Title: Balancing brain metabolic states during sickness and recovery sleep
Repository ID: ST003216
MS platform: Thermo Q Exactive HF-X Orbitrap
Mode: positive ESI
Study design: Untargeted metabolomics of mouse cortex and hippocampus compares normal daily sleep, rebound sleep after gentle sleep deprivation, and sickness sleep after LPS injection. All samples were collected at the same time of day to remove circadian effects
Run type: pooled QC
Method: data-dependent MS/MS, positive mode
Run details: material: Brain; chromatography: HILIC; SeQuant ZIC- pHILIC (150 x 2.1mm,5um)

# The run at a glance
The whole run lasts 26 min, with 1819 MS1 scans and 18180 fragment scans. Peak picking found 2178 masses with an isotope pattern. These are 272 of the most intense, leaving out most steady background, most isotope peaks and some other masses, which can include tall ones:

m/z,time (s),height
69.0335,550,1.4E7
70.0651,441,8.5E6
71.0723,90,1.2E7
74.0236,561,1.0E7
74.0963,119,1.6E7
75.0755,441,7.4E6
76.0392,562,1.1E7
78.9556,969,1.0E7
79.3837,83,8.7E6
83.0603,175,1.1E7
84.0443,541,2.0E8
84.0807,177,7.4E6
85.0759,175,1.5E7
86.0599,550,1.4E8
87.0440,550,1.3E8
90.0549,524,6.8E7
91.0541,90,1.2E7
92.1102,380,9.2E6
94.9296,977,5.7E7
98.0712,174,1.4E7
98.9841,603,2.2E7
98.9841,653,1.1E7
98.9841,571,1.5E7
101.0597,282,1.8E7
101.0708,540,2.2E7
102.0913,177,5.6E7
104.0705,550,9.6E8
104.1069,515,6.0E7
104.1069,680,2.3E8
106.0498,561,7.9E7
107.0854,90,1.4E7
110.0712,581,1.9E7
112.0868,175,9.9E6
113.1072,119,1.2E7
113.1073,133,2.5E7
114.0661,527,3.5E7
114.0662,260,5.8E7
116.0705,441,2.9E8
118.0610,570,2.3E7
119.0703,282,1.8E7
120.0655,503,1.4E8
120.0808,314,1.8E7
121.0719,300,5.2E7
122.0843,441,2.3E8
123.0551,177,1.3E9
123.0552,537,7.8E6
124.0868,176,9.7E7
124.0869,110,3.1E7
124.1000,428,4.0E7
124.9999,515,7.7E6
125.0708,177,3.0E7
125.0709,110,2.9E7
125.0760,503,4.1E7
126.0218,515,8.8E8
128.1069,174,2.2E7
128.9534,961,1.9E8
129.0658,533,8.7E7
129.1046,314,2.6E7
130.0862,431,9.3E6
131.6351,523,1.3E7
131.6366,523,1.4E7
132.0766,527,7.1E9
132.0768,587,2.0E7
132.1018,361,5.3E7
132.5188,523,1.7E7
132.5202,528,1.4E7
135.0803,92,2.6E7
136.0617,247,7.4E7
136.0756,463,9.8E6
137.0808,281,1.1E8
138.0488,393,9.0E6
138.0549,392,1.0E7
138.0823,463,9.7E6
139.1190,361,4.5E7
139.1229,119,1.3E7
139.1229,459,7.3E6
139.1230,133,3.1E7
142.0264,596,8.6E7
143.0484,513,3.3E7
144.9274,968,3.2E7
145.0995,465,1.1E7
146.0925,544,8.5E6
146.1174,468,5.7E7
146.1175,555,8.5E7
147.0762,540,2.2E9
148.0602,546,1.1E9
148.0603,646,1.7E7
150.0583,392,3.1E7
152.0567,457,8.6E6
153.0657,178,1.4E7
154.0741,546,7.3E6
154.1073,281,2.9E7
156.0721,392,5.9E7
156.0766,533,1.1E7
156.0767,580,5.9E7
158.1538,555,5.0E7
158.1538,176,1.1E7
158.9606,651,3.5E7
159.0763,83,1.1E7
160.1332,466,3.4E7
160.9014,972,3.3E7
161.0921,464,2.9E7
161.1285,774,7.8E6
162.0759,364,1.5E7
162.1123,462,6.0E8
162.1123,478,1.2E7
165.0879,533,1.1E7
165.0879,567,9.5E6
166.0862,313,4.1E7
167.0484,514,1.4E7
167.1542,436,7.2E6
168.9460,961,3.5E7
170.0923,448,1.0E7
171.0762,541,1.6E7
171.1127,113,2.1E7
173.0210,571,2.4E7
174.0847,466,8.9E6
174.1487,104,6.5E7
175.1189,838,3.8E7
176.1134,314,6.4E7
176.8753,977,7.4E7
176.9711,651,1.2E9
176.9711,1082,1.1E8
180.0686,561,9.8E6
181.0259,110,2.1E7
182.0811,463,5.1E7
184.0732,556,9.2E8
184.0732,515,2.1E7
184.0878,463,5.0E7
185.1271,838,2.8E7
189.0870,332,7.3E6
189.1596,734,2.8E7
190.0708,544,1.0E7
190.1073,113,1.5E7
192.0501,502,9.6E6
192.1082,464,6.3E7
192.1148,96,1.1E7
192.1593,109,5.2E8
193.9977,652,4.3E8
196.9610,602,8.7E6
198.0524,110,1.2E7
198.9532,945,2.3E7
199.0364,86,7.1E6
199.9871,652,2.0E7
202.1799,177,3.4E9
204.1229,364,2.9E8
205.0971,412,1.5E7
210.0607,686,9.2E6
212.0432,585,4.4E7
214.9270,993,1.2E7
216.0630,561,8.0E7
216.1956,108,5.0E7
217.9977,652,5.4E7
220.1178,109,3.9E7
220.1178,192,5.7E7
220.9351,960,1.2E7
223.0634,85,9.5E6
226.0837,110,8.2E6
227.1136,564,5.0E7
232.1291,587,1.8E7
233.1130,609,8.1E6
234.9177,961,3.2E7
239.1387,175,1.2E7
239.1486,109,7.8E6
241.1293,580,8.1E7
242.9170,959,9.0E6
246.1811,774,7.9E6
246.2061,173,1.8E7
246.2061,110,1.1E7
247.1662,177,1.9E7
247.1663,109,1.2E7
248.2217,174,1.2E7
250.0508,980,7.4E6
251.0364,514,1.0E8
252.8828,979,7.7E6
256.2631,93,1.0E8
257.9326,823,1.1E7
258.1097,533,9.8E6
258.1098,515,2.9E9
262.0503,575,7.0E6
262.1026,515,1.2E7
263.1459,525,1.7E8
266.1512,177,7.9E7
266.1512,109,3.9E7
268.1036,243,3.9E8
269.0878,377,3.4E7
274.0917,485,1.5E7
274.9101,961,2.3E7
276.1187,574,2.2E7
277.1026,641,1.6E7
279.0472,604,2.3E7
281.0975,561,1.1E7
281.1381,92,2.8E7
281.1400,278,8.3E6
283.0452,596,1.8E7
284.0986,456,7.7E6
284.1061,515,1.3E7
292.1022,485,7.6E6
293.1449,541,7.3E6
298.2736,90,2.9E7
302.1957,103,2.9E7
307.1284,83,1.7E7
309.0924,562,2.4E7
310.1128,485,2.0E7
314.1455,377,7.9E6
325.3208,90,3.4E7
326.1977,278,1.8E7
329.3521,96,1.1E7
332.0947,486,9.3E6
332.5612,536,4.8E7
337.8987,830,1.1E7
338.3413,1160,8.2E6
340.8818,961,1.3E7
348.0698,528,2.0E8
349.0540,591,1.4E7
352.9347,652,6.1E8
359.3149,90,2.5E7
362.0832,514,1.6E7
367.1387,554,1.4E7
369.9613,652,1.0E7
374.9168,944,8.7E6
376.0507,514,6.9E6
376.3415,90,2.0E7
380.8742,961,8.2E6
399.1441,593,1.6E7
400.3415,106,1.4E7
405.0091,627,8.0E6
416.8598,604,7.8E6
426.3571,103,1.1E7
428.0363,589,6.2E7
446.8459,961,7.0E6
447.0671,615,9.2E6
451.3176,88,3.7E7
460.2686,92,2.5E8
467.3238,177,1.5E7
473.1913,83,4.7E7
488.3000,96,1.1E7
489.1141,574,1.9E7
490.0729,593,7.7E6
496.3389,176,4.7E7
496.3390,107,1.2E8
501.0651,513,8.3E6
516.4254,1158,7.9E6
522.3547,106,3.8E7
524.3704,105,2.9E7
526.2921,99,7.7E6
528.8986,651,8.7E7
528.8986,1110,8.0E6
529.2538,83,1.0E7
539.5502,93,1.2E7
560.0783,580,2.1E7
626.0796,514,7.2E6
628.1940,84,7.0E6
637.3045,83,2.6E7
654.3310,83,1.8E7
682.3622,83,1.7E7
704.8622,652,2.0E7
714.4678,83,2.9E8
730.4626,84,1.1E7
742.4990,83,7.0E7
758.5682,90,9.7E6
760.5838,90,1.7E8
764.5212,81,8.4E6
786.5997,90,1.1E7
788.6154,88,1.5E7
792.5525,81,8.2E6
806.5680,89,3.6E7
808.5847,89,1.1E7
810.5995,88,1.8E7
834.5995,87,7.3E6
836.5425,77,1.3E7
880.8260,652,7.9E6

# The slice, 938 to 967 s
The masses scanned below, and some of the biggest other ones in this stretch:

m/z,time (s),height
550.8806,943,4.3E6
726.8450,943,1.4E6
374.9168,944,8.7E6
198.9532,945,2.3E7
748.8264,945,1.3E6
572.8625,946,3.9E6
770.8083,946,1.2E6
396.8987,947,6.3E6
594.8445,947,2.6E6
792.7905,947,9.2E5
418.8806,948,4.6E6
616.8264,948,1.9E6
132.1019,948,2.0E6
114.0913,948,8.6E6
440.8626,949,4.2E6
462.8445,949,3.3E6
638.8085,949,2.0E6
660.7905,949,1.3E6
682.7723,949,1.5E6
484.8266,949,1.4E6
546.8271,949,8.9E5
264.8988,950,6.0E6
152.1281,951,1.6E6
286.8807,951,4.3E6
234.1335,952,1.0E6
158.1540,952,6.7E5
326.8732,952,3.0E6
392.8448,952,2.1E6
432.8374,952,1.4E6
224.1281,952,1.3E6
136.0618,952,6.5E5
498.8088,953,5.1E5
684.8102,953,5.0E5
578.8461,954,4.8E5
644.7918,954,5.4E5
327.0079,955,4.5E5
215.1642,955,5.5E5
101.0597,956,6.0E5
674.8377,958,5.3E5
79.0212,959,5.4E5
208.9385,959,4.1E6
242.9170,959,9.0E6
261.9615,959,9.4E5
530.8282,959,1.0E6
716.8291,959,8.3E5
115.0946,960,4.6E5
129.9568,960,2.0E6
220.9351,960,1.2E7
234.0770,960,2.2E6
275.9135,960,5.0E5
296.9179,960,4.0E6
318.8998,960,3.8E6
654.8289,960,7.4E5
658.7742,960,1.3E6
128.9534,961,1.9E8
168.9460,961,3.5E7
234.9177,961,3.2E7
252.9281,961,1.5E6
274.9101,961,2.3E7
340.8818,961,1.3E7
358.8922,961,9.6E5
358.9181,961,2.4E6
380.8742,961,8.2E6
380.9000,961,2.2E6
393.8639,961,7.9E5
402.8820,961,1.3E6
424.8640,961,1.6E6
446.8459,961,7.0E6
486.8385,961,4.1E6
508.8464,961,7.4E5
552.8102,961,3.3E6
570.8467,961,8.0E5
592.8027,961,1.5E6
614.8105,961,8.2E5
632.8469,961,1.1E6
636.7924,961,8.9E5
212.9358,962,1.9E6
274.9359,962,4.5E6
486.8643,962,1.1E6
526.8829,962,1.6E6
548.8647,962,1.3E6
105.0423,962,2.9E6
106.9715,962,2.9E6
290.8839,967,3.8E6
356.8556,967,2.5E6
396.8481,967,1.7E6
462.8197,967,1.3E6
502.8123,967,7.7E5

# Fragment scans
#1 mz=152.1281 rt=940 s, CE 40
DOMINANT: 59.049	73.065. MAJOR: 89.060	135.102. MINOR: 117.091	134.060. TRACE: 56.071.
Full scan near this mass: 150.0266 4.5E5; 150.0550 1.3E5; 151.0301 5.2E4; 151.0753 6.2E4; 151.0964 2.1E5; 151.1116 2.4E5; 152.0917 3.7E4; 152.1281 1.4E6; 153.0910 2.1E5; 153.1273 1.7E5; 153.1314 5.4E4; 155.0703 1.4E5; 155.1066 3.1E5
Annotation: Ion C6H18NO3+, likely [M+NH4]+ of C6H14O3; structure open. Class: Organooxygen compounds.

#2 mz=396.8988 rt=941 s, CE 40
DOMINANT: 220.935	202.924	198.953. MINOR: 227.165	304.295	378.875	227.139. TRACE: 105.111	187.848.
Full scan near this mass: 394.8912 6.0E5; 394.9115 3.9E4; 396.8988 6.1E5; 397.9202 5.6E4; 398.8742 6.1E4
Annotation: Reads as inorganic or metal-containing ion.

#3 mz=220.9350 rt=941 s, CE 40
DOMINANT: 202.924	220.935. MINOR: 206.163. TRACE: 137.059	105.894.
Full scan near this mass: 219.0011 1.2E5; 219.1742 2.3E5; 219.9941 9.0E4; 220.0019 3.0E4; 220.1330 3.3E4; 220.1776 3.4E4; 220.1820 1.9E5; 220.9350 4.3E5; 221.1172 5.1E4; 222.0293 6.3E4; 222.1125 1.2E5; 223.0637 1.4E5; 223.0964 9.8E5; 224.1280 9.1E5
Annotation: Reads as inorganic or metal-containing ion.

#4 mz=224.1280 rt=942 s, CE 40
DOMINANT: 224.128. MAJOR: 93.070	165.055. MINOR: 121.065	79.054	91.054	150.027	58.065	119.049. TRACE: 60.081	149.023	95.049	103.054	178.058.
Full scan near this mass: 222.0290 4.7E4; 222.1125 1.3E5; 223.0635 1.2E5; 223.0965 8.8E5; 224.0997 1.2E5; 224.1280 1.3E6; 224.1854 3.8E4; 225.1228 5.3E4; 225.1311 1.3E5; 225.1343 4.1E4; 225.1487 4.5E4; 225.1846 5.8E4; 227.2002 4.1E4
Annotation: The ion is C12H18NO3+.
Ranked candidates for C12H18NO3 [M]+: tyrosine betaine, C[N+](C)(C)C(Cc1ccc(O)cc1)C(=O)O, p=0.10; C[N+](C)(C)CC(OC(=O)O)c1ccccc1 (in silico), p=0.05; other, p=0.85

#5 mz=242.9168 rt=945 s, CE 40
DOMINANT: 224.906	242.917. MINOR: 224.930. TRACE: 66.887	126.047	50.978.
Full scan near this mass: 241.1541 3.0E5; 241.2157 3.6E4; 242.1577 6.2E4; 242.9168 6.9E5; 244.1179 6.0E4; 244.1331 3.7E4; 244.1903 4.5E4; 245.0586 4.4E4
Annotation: Reads as inorganic or metal-containing ion.

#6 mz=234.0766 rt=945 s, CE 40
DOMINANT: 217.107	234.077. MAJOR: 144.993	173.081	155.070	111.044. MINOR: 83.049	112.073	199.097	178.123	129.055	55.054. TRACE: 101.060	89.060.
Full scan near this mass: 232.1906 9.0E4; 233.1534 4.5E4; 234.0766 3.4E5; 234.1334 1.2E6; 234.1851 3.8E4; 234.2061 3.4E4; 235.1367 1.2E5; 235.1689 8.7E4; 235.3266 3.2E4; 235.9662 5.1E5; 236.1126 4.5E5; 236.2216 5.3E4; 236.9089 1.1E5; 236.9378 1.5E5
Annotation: Ion formula probably C7H17NNaO4S+. The spectrum may be mixed.

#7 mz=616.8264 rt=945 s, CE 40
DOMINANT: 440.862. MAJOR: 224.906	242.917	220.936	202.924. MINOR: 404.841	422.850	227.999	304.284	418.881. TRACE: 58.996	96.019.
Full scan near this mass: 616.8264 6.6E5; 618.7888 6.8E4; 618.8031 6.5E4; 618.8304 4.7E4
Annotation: Reads as inorganic or metal-containing ion.

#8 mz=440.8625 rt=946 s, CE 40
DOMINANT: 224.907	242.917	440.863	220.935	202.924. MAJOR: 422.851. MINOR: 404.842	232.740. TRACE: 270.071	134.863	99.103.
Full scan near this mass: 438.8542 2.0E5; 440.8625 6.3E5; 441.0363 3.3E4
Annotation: Reads as inorganic or metal-containing ion.

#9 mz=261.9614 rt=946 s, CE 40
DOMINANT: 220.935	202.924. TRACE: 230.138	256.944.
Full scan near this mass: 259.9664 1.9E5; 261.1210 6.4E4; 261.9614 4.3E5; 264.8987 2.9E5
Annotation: Reads as inorganic or metal-containing ion.

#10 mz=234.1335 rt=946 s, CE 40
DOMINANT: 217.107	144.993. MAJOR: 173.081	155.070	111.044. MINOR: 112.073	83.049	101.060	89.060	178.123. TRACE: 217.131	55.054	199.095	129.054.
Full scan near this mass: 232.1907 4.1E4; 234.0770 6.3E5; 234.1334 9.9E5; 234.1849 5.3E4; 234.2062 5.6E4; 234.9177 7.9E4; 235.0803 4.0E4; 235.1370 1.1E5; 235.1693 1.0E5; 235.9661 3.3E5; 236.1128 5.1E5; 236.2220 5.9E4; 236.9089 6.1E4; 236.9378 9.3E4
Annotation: Precursor loses NH3 to 217.107. [M+NH4]+ of C10H16O5; probably Lactone G (AA-DEG), O=C1CCCCC(=O)OCCOCCO1 or a near isomer.
Ranked candidates for C10H16O5 [M+NH4]+: Lactone G (AA-DEG), O=C1CCCCC(=O)OCCOCCO1, p=0.41; other, p=0.59

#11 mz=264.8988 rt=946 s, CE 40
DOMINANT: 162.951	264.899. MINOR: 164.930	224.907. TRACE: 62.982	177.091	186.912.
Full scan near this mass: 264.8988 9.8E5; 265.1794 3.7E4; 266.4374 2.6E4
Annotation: Reads as inorganic or metal-containing ion.

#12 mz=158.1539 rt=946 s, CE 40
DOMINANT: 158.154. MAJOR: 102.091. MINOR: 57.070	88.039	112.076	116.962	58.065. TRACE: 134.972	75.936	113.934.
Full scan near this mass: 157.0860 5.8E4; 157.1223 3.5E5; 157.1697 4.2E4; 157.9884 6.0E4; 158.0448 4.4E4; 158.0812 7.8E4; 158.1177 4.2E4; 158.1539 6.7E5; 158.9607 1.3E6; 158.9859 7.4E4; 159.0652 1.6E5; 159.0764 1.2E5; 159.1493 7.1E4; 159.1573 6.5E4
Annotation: Precursor loses C4H8 to 102.091. The ion is C9H20NO+. This scan alone may not settle the call.

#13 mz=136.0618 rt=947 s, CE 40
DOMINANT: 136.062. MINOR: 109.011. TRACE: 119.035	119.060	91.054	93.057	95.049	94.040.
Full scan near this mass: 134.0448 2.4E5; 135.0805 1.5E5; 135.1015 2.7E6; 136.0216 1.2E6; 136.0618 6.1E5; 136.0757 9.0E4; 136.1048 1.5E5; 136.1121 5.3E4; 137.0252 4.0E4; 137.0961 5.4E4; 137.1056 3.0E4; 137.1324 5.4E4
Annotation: Precursor loses NH3 to 119.035. The ion is C5H6N5+. The spectrum may be mixed.

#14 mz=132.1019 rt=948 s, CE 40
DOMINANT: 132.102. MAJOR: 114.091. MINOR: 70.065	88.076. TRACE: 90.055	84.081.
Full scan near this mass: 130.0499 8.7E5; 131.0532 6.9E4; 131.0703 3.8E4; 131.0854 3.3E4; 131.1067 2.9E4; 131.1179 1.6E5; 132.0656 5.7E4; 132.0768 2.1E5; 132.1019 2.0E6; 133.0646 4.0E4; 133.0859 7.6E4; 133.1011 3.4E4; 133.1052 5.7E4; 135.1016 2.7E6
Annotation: Precursor loses H2O to 114.091, C3H6 to 90.055. Tentatively 4-(2-Hydroxyethyl)morpholine, OCCN1CCOCC1 or a related isomer (C6H13NO2, [M+H]+).

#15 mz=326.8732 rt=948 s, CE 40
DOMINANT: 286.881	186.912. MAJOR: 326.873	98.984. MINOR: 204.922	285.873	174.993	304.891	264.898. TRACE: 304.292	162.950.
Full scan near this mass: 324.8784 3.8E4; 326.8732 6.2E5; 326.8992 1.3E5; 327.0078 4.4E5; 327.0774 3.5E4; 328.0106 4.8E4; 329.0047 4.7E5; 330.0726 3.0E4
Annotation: Reads as inorganic or metal-containing ion.

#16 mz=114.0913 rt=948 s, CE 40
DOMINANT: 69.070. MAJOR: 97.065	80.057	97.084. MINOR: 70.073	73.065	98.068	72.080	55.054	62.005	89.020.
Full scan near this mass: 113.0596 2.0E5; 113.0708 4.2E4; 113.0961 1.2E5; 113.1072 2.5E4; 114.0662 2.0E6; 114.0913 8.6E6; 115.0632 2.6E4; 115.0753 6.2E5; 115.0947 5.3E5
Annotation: The ion is C6H12NO+.

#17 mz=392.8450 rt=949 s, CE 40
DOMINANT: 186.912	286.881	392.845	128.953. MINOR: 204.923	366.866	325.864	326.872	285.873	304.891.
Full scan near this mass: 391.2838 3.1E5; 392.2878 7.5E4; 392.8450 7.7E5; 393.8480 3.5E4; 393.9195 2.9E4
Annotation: Reads as inorganic or metal-containing ion.

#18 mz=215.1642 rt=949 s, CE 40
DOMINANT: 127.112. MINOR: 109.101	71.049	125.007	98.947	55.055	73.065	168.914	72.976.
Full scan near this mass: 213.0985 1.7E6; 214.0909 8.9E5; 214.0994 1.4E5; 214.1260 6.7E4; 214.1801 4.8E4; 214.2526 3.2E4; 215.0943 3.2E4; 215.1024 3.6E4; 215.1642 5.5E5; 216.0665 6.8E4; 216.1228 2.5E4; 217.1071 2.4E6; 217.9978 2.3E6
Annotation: The ion is C12H23O3+.

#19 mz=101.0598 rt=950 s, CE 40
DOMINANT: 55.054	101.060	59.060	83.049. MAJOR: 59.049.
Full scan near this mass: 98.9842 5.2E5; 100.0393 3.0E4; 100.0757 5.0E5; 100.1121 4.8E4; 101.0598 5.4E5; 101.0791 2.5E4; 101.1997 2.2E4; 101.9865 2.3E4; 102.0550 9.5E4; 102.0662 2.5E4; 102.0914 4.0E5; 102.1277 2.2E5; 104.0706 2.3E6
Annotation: Ion C5H9O2+, likely [M+H]+ of C5H8O2; structure open.
Ranked candidates for C5H8O2 [M+H]+: 5-valerolactone, O=C1CCCCO1, p=0.14; 4-pentenoic acid, C=CCCC(=O)O, p=0.08; Gamma-Valerolactone, CC1CCC(=O)O1, p=0.06; Tiglic acid, CC=C(C)C(=O)O, p=0.04; Acetylacetone, CC(=O)CC(C)=O, p=0.03; other, p=0.65

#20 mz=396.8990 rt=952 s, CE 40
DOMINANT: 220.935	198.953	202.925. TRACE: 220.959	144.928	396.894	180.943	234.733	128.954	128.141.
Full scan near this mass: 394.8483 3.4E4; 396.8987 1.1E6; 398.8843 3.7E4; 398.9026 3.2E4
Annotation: Reads as inorganic or metal-containing ion.

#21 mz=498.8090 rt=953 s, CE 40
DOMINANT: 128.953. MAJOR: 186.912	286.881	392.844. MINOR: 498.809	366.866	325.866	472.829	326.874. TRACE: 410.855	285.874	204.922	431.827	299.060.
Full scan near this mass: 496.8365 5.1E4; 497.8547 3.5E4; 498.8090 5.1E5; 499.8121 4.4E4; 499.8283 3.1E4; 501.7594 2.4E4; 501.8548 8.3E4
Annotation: Reads as inorganic or metal-containing ion.

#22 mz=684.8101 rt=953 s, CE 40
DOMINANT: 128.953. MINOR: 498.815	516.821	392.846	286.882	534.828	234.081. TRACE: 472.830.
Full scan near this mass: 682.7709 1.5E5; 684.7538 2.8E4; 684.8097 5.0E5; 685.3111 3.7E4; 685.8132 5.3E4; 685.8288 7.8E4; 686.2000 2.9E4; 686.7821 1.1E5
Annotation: Reads as inorganic or metal-containing ion.

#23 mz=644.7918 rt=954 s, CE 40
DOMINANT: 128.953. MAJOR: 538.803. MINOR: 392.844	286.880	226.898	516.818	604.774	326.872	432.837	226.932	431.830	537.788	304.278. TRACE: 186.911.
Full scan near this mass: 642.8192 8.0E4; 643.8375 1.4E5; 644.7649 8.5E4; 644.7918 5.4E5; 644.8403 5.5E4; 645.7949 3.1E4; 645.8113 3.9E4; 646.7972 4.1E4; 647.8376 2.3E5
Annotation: Reads as inorganic or metal-containing ion.

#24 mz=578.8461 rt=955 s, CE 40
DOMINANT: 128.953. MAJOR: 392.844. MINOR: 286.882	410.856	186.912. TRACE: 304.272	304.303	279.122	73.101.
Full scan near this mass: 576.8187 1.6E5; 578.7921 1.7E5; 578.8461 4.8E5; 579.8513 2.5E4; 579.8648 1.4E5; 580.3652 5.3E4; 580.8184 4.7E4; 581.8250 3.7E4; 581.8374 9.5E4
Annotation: Reads as inorganic or metal-containing ion.

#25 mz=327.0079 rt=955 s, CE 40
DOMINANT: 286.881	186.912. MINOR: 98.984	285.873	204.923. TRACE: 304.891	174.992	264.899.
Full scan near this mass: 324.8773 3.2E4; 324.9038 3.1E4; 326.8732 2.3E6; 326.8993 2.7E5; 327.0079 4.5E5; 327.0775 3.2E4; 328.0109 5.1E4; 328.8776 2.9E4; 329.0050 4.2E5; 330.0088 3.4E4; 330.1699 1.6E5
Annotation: Ion formula probably C9H19Cl3O4P+. Some main peaks are unassigned, so the spectrum may be mixed. The spectrum may be mixed.

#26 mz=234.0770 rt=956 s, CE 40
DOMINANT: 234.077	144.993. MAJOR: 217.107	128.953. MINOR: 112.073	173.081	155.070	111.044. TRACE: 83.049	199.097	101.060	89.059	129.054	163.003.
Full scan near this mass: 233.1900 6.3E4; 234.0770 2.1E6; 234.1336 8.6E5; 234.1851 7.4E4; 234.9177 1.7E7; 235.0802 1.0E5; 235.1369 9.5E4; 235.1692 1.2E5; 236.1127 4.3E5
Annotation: Ion formula probably C7H17NNaO4S+.

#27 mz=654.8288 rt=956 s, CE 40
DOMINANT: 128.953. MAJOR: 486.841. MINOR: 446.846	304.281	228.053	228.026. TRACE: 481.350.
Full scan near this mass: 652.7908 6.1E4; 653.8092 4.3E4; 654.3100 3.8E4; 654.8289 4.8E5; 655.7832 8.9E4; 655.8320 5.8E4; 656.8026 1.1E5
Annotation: Reads as inorganic or metal-containing ion.

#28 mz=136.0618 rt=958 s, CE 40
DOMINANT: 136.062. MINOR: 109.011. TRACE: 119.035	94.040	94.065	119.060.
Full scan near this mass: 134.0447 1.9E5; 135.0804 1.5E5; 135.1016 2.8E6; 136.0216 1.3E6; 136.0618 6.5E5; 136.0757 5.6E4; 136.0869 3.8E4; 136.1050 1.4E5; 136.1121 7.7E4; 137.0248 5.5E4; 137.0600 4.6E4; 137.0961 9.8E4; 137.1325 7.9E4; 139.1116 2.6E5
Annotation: Precursor loses NH3 to 119.035. The ion is C5H6N5+. The spectrum may be mixed.

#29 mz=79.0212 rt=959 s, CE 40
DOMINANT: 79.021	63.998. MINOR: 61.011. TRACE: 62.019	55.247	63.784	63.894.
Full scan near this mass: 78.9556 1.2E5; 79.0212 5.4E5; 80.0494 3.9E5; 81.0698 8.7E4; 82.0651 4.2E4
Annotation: Precursor loses H2O to 61.011. [M+H]+ of C2H6OS; best candidate, uncertain: Dimethyl sulfoxide, C[S+](C)[O-].
Ranked candidates for C2H6OS [M+H]+: Dimethyl sulfoxide, C[S+](C)[O-], p=0.65; other, p=0.35

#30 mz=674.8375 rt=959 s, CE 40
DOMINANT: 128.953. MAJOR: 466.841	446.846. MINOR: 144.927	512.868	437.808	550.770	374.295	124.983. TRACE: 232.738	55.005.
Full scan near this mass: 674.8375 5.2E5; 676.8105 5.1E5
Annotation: Reads as inorganic or metal-containing ion.

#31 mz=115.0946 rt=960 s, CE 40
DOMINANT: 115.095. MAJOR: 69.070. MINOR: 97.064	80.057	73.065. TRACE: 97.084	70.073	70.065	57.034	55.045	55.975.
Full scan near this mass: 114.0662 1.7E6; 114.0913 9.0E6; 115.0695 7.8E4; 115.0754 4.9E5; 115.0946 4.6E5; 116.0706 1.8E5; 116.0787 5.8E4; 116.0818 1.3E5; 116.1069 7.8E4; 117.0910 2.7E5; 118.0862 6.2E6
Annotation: Not annotated. The spectrum may be mixed.

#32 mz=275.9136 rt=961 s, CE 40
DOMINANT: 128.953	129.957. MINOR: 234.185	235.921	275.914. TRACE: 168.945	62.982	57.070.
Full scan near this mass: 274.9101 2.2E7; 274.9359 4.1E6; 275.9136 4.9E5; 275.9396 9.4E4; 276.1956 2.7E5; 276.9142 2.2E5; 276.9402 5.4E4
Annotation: Reads as inorganic or metal-containing ion.

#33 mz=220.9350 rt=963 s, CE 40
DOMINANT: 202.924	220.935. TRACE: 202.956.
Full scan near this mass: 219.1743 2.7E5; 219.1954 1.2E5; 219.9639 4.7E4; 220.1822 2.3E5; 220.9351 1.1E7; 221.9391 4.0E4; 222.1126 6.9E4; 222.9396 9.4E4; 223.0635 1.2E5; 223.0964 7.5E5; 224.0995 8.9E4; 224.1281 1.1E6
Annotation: Reads as inorganic or metal-containing ion.

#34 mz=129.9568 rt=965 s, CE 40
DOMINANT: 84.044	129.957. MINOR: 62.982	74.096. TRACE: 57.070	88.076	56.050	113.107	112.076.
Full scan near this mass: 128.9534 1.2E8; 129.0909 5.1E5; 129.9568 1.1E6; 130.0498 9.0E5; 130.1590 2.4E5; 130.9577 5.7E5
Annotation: Unassigned. The spectrum may be mixed.

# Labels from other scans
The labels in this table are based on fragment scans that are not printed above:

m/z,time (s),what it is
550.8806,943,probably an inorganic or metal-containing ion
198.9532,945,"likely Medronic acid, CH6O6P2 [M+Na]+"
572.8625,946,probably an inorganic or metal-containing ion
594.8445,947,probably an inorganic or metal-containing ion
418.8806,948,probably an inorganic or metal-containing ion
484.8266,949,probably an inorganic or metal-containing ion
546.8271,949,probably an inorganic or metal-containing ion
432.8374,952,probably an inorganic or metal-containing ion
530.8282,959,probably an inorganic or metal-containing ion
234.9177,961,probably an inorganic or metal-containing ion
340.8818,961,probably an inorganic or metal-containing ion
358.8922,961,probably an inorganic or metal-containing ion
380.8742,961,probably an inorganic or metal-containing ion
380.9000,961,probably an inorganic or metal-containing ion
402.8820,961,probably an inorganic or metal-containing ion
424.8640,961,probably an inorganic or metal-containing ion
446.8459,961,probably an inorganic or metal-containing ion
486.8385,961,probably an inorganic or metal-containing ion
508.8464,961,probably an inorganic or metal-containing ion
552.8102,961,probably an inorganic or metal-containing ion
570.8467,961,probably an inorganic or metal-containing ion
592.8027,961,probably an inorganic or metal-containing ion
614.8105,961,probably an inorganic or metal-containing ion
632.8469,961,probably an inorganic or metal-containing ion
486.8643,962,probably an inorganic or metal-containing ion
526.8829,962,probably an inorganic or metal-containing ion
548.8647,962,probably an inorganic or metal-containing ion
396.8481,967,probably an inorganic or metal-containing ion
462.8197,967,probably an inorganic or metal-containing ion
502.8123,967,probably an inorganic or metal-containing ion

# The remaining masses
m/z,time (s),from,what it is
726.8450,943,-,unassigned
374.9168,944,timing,probably [2M+Na]+ of the molecule that gives 198.9532 (likely Medronic acid)
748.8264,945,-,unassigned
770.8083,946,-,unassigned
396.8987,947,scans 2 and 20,probably an inorganic or metal-containing ion
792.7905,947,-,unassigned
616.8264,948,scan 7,probably an inorganic or metal-containing ion
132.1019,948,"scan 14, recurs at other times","tentatively 4-(2-Hydroxyethyl)morpholine or an isomer, C6H13NO2 [M+H]+, usually a lab contaminant (perhaps background, or a peak's tail)"
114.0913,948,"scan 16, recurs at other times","C6H12NO+ (perhaps background, or a peak's tail)"
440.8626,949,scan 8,probably an inorganic or metal-containing ion
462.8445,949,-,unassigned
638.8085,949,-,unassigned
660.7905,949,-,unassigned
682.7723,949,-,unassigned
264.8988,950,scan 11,probably an inorganic or metal-containing ion
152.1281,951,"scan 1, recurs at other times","probably C6H14O3 [M+NH4]+ (perhaps background, or a peak's tail)"
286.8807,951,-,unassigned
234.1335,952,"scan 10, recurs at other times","likely Lactone G (AA-DEG) or an isomer, C10H16O5 [M+NH4]+, usually a lab contaminant (perhaps background, or a peak's tail)"
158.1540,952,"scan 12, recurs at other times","probably C9H20NO+ (perhaps background, or a peak's tail)"
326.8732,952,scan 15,probably an inorganic or metal-containing ion
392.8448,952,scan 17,probably an inorganic or metal-containing ion
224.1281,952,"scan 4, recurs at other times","C12H18NO3+ (perhaps background, or a peak's tail)"
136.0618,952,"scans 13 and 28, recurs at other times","probably C5H6N5+ (the spectrum may be mixed) (perhaps background, or a peak's tail)"
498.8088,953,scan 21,probably an inorganic or metal-containing ion
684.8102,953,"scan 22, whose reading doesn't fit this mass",unassigned
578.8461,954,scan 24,probably an inorganic or metal-containing ion
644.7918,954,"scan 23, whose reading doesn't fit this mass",unassigned
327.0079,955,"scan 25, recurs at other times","tentatively C9H19Cl3O4P+ (the spectrum may be mixed) (perhaps background, or a peak's tail)"
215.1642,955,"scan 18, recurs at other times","C12H23O3+ (perhaps background, or a peak's tail)"
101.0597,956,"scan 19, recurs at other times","probably C5H8O2 [M+H]+ (perhaps background, or a peak's tail)"
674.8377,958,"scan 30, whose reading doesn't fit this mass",unassigned
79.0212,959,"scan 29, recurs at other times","tentatively Dimethyl sulfoxide, C2H6OS [M+H]+, usually a lab contaminant (perhaps background, or a peak's tail)"
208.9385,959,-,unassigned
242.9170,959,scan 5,probably an inorganic or metal-containing ion
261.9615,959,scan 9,probably an inorganic or metal-containing ion
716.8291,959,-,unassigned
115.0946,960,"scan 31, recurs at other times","unassigned (perhaps background, or a peak's tail)"
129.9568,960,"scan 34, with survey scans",probably an isotope peak of 128.9534
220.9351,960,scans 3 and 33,probably an inorganic or metal-containing ion
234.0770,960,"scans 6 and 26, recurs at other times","tentatively C7H17NNaO4S+ (the spectrum may be mixed) (perhaps background, or a peak's tail)"
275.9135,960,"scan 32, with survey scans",probably an isotope peak of 274.9101
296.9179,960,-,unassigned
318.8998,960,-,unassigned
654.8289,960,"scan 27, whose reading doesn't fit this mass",unassigned
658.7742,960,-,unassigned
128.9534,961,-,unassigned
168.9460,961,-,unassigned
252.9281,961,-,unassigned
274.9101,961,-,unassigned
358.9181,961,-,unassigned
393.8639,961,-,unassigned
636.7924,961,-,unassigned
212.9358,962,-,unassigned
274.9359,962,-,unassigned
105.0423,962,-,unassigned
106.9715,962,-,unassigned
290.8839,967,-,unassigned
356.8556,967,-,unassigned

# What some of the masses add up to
- At 945 s, 2 masses probably come from one molecule, likely Medronic acid (CH6O6P2): 198.9532 [M+Na]+ and 374.9168 [2M+Na]+.